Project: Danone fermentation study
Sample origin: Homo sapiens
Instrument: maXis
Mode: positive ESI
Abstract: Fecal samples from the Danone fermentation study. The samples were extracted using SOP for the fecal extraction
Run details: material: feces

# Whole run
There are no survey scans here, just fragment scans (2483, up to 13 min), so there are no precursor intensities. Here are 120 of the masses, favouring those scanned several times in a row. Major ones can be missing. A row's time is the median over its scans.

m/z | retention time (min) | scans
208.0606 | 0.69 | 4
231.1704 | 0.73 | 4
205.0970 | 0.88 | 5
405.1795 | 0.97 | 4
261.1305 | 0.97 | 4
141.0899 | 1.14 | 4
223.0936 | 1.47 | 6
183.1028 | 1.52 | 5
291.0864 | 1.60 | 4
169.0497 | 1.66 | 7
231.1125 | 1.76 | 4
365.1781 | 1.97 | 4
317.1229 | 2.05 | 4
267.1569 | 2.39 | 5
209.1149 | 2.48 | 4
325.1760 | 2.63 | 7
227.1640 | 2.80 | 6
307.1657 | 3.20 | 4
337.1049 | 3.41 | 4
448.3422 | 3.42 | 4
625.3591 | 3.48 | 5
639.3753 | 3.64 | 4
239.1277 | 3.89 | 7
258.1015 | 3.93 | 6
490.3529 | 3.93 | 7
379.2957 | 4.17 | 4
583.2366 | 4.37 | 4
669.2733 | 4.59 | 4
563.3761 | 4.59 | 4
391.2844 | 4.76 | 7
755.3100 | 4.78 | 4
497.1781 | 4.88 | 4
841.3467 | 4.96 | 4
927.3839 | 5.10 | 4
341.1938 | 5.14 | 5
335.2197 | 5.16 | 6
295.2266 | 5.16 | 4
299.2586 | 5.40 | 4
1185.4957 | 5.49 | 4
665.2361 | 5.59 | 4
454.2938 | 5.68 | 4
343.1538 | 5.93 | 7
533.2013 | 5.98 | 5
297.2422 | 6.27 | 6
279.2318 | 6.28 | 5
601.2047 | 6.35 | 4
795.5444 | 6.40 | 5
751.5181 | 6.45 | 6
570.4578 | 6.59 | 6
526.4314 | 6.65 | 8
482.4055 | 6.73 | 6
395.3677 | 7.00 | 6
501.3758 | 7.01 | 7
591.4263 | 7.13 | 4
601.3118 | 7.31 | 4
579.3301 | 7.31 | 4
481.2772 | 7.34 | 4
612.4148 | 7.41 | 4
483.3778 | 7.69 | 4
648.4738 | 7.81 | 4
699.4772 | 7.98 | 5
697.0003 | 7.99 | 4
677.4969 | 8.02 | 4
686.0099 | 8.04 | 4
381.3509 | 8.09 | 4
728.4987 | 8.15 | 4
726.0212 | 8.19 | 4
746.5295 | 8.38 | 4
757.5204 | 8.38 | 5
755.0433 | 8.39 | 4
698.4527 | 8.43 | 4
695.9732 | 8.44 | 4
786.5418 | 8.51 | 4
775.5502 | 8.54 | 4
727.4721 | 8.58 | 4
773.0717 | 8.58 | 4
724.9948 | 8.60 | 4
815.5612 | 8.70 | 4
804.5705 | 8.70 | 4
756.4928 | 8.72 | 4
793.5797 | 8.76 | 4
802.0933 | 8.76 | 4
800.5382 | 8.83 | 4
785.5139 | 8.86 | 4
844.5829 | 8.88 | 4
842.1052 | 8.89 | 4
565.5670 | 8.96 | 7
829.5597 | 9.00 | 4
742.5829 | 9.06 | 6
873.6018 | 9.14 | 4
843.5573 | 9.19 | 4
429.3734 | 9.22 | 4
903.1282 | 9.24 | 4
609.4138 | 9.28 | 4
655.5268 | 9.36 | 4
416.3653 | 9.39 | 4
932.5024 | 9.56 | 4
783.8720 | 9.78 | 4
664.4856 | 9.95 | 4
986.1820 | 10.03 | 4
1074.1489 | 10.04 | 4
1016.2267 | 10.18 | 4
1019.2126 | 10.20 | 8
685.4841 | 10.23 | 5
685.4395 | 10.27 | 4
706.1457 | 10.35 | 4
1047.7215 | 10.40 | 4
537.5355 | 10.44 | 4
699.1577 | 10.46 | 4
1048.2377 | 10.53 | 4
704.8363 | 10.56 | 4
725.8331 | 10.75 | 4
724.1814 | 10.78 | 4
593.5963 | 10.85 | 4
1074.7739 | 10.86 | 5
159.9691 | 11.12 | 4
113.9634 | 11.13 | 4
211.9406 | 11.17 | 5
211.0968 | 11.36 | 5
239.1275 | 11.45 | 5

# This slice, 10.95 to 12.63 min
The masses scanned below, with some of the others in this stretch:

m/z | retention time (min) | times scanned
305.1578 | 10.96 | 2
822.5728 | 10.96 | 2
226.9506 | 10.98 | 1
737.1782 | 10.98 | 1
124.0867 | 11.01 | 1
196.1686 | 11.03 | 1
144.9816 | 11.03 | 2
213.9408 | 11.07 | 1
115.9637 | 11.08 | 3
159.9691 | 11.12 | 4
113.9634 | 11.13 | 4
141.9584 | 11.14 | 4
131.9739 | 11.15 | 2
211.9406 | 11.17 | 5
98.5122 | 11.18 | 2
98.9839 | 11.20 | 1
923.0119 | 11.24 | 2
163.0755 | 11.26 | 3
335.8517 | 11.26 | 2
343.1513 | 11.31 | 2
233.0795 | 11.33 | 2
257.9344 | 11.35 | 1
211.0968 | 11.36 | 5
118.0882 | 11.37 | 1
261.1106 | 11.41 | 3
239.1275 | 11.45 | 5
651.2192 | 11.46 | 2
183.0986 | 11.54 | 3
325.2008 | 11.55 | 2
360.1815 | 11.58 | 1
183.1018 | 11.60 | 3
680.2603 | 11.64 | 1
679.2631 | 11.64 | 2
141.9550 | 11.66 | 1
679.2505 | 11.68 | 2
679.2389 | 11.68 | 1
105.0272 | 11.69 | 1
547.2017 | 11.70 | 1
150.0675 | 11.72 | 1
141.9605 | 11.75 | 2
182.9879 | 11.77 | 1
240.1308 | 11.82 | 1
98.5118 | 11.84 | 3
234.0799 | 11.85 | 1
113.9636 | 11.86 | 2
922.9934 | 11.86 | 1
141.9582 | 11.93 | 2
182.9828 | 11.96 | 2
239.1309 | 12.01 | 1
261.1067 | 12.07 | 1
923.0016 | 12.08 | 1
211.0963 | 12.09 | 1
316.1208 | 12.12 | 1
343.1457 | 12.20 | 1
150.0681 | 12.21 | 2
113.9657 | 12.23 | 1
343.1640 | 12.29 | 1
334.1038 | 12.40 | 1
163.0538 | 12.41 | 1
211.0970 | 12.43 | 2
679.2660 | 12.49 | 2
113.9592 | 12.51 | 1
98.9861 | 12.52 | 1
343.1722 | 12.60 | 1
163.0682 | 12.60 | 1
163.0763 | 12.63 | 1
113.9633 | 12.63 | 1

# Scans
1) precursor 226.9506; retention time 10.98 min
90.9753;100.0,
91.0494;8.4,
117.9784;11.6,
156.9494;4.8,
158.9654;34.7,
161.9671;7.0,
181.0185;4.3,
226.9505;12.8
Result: Likely salt cluster ion.

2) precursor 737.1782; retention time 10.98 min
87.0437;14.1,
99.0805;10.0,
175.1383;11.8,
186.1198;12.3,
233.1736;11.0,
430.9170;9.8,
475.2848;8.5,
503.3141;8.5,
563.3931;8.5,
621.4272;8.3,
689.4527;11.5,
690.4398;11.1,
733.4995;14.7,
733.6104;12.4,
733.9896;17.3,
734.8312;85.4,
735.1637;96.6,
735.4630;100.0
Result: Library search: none. No formula scored well. Small ions: 99.0805 C6H11O+, 87.0437 C4H7O2+.

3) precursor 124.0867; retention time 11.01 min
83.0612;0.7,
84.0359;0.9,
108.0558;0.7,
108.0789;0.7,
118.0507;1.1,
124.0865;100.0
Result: Best ion formula, uncertain: C6H10N3+.

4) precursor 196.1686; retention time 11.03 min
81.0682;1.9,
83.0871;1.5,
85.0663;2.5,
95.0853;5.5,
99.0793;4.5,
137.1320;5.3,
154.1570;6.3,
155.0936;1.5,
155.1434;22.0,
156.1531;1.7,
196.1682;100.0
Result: Best ion formula, uncertain: C12H22NO+. This scan alone may not settle the call.
Fragment ions:
m/z 196.1682 precursor
m/z 155.1434 C10H19O+ loss of C2H3N
m/z 137.1320 C10H17+ loss of C2H5NO
m/z 95.0853 C7H11+ loss of C5H11NO

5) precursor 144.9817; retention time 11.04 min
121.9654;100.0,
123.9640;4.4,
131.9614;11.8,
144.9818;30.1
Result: Likely inorganic or metal-containing ion.

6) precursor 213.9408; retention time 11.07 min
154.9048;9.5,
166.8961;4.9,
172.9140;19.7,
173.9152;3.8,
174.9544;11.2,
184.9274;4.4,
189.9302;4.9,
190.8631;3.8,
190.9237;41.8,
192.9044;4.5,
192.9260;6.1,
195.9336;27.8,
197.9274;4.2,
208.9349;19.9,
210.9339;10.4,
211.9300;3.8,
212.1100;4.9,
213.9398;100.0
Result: Likely inorganic or metal-containing ion.

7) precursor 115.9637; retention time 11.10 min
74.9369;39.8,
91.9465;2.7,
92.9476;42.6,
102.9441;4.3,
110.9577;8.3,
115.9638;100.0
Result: Likely inorganic or metal-containing ion.

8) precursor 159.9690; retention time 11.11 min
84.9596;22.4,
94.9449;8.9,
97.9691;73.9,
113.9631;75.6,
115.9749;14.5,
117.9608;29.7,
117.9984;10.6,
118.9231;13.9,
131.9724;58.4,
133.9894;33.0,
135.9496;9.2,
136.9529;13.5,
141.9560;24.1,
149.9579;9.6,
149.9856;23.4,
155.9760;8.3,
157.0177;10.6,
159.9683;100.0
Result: Likely inorganic or metal-containing ion.

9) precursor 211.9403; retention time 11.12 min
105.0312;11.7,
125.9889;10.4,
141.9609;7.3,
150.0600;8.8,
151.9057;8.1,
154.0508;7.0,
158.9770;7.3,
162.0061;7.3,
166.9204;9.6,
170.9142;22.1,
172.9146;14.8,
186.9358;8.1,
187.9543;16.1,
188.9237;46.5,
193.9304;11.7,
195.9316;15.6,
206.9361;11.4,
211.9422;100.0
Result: Likely inorganic or metal-containing ion.

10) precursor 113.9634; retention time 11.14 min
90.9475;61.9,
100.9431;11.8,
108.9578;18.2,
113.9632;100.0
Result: Likely inorganic or metal-containing ion.

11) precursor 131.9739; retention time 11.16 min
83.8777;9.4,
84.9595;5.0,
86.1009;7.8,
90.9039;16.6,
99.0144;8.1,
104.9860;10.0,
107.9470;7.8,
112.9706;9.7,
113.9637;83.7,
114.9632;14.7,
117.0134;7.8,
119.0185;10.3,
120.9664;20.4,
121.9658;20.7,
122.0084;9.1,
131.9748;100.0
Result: Likely inorganic or metal-containing ion.

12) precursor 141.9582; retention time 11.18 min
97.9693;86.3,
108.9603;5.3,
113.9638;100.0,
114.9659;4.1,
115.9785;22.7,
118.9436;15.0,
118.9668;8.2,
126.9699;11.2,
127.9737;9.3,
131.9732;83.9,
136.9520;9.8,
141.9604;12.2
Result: Likely inorganic or metal-containing ion.

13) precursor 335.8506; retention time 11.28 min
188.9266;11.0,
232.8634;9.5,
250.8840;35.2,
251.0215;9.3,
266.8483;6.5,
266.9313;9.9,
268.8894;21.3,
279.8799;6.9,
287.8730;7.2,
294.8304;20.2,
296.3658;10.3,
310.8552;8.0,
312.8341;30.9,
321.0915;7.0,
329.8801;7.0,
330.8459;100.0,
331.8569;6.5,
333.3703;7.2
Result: Likely inorganic or metal-containing ion.

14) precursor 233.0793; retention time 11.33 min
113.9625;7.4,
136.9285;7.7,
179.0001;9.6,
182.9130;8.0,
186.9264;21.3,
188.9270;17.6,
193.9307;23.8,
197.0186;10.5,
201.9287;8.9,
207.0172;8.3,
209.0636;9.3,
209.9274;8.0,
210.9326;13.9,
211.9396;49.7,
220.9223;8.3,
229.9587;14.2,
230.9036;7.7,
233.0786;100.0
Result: Best ion formula, uncertain: C11H14NaO4+. Another ion of the same compound would help confirm this. Much of the strong signal is not assigned to this ion.

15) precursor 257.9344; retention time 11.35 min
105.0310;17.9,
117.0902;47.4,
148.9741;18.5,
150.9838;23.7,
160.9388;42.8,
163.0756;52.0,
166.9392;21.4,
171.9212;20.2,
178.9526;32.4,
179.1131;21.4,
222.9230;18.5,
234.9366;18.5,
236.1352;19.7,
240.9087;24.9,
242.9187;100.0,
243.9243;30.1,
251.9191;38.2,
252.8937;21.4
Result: Likely inorganic or metal-containing ion.

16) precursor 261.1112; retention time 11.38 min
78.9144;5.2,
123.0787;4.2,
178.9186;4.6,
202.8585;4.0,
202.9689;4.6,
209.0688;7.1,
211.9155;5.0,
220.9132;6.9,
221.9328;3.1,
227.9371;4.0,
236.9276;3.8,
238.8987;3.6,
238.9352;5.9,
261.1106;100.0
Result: Best ion formula, uncertain: C15H17O4+. This scan alone may not settle the call.

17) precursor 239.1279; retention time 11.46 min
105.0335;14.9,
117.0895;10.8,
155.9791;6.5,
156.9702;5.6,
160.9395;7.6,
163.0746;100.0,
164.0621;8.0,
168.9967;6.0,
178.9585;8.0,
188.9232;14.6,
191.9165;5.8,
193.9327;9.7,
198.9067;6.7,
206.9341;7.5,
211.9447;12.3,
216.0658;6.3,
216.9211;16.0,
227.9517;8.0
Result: Best ion formula, uncertain: C13H19O4+.
Fragment ions:
m/z 163.0746 C10H11O2+ loss of C3H8O2
m/z 105.0335 C7H5O+ loss of C6H14O3

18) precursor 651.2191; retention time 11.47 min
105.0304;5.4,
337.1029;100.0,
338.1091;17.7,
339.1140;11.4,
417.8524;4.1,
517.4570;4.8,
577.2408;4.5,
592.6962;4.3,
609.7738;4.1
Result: Best ion formula, uncertain: C36H36NaO10+.
Fragment ions:
m/z 337.1029 C18H18NaO5+
m/z 105.0304 C5H6NaO+

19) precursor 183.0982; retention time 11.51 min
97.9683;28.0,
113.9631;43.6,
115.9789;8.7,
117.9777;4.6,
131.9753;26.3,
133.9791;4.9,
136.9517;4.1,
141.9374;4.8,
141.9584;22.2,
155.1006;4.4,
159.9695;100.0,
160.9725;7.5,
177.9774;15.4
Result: Likely inorganic or metal-containing ion.

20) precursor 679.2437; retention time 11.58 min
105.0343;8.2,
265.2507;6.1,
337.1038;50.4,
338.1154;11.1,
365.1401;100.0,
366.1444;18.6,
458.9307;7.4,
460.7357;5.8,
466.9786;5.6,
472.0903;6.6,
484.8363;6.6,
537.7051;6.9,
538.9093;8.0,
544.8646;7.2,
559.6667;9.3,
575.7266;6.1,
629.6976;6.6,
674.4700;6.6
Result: Ion C35H35N8O5S+, likely [M+H]+ of C35H34N8O5S; structure open. This scan alone may not settle the call.
Fragment ions:
m/z 105.0343 C7H5O+
Structure candidates for C35H34N8O5S [M+H]+, most likely first:
16% [C-]#[N+]C(=Cc1cc2c(s1)-c1ccc(N(C)CCOC(=O)NCc3ccc(COc4nc(N)nc5nc[nH]c45)cc3)cc1C2(C)C)C(=O)OC
6% COC(=O)C(C#N)=Cc1cc2c(s1)-c1ccc(N(C)CCOC(=O)NCc3ccc(COc4nc(N)nc5nc[nH]c45)cc3)cc1C2(C)C
78% other

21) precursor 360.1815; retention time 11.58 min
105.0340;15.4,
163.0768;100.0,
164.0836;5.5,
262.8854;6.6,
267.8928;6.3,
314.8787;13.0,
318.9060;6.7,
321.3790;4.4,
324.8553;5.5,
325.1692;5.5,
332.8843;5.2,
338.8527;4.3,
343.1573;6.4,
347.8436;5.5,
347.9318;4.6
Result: Best ion formula, uncertain: C20H26NO5+. This scan alone may not settle the call.

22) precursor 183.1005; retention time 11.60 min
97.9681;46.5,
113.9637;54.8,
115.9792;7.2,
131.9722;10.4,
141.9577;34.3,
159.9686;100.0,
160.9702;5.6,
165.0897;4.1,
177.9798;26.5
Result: Likely inorganic or metal-containing ion.

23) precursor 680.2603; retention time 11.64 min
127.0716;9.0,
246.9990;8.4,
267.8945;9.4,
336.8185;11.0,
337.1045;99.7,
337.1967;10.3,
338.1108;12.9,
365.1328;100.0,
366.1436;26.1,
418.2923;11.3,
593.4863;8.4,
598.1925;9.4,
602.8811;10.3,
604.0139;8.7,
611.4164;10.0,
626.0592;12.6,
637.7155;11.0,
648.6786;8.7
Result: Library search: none. Ranked ion formulas (unconfirmed): C38H38N3O9+, score 0.08.

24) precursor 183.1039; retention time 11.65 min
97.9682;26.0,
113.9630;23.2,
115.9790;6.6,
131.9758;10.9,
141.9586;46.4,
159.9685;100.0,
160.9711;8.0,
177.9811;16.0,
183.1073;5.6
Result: Likely inorganic or metal-containing ion.

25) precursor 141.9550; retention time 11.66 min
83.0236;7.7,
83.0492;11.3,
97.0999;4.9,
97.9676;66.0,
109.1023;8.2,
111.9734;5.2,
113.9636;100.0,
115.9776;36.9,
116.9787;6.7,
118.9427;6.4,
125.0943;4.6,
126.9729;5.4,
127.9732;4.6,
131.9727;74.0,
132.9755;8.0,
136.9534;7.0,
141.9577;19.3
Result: Likely inorganic or metal-containing ion.

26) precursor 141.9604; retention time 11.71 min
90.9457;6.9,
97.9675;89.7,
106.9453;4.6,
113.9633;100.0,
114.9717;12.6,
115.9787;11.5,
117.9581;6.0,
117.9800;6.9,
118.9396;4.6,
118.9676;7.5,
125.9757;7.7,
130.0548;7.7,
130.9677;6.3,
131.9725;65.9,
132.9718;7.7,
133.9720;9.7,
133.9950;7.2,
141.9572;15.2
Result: Likely inorganic or metal-containing ion.

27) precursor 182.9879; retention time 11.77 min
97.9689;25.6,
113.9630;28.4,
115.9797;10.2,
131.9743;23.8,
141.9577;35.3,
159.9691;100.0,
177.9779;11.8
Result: Likely inorganic or metal-containing ion.

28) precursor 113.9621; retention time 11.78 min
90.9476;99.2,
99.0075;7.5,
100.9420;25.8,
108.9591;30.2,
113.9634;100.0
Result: Likely inorganic or metal-containing ion. This scan alone may not settle the call.

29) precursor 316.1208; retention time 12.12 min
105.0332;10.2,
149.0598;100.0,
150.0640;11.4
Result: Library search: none. Ranked ion formulas (unconfirmed): C14H22NO5S+, score 0.12.

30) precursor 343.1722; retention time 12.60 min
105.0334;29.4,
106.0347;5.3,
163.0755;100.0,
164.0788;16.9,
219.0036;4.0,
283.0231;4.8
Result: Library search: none. No formula scored well.

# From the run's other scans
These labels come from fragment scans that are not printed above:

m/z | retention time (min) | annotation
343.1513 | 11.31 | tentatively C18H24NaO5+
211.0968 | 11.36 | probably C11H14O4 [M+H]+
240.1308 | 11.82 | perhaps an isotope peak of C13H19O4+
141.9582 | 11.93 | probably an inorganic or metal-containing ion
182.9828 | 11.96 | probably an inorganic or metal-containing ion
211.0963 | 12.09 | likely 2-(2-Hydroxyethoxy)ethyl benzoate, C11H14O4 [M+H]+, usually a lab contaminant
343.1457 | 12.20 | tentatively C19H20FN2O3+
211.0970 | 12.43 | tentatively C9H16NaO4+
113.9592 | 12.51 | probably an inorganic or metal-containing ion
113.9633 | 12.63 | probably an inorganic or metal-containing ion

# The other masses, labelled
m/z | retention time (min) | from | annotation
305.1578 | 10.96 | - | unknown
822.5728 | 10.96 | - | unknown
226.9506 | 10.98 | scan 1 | probably a salt cluster ion
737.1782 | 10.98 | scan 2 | unknown
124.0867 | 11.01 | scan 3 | tentatively C6H10N3+
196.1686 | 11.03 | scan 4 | tentatively C12H22NO+
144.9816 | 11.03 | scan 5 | probably an inorganic or metal-containing ion
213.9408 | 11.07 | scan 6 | probably an inorganic or metal-containing ion
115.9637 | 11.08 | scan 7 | probably an inorganic or metal-containing ion
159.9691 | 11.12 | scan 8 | probably an inorganic or metal-containing ion
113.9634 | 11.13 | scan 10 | probably an inorganic or metal-containing ion
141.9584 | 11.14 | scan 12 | probably an inorganic or metal-containing ion
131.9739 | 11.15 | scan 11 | probably an inorganic or metal-containing ion
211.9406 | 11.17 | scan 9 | probably an inorganic or metal-containing ion
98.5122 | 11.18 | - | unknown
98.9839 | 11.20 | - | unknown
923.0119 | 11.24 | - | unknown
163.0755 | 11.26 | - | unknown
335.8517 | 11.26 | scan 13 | probably an inorganic or metal-containing ion
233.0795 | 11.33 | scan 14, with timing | probably [M+Na]+ of the molecule that gives 211.0968 (C11H14O4)
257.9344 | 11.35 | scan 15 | probably an inorganic or metal-containing ion
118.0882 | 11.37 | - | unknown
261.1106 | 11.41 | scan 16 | tentatively C15H17O4+
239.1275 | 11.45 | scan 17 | tentatively C13H19O4+
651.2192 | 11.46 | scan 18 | tentatively C36H36NaO10+
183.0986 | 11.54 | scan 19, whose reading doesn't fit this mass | unknown
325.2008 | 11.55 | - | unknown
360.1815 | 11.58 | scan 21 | tentatively C20H26NO5+
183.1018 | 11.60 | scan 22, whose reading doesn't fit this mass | unknown
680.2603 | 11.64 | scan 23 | unknown
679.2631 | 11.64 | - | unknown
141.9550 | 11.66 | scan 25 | probably an inorganic or metal-containing ion
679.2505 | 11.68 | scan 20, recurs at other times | probably C35H34N8O5S [M+H]+ (perhaps background, or a peak's tail)
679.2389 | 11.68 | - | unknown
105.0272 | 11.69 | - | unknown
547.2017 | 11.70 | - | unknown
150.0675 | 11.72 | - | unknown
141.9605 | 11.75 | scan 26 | probably an inorganic or metal-containing ion
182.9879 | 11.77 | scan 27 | probably an inorganic or metal-containing ion
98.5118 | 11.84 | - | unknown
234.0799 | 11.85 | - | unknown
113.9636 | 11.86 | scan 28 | probably an inorganic or metal-containing ion
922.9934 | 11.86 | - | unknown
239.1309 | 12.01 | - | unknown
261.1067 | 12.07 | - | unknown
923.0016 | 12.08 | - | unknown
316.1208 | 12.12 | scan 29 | unknown
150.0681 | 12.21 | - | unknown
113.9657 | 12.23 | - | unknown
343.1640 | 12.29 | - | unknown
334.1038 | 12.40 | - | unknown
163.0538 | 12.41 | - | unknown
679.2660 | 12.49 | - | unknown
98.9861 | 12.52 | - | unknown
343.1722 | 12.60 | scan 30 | unknown
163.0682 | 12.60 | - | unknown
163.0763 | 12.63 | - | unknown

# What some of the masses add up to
- At 11.36 min, 2 masses probably come from one molecule, C11H14O4: 211.0968 [M+H]+ and 233.0795 [M+Na]+.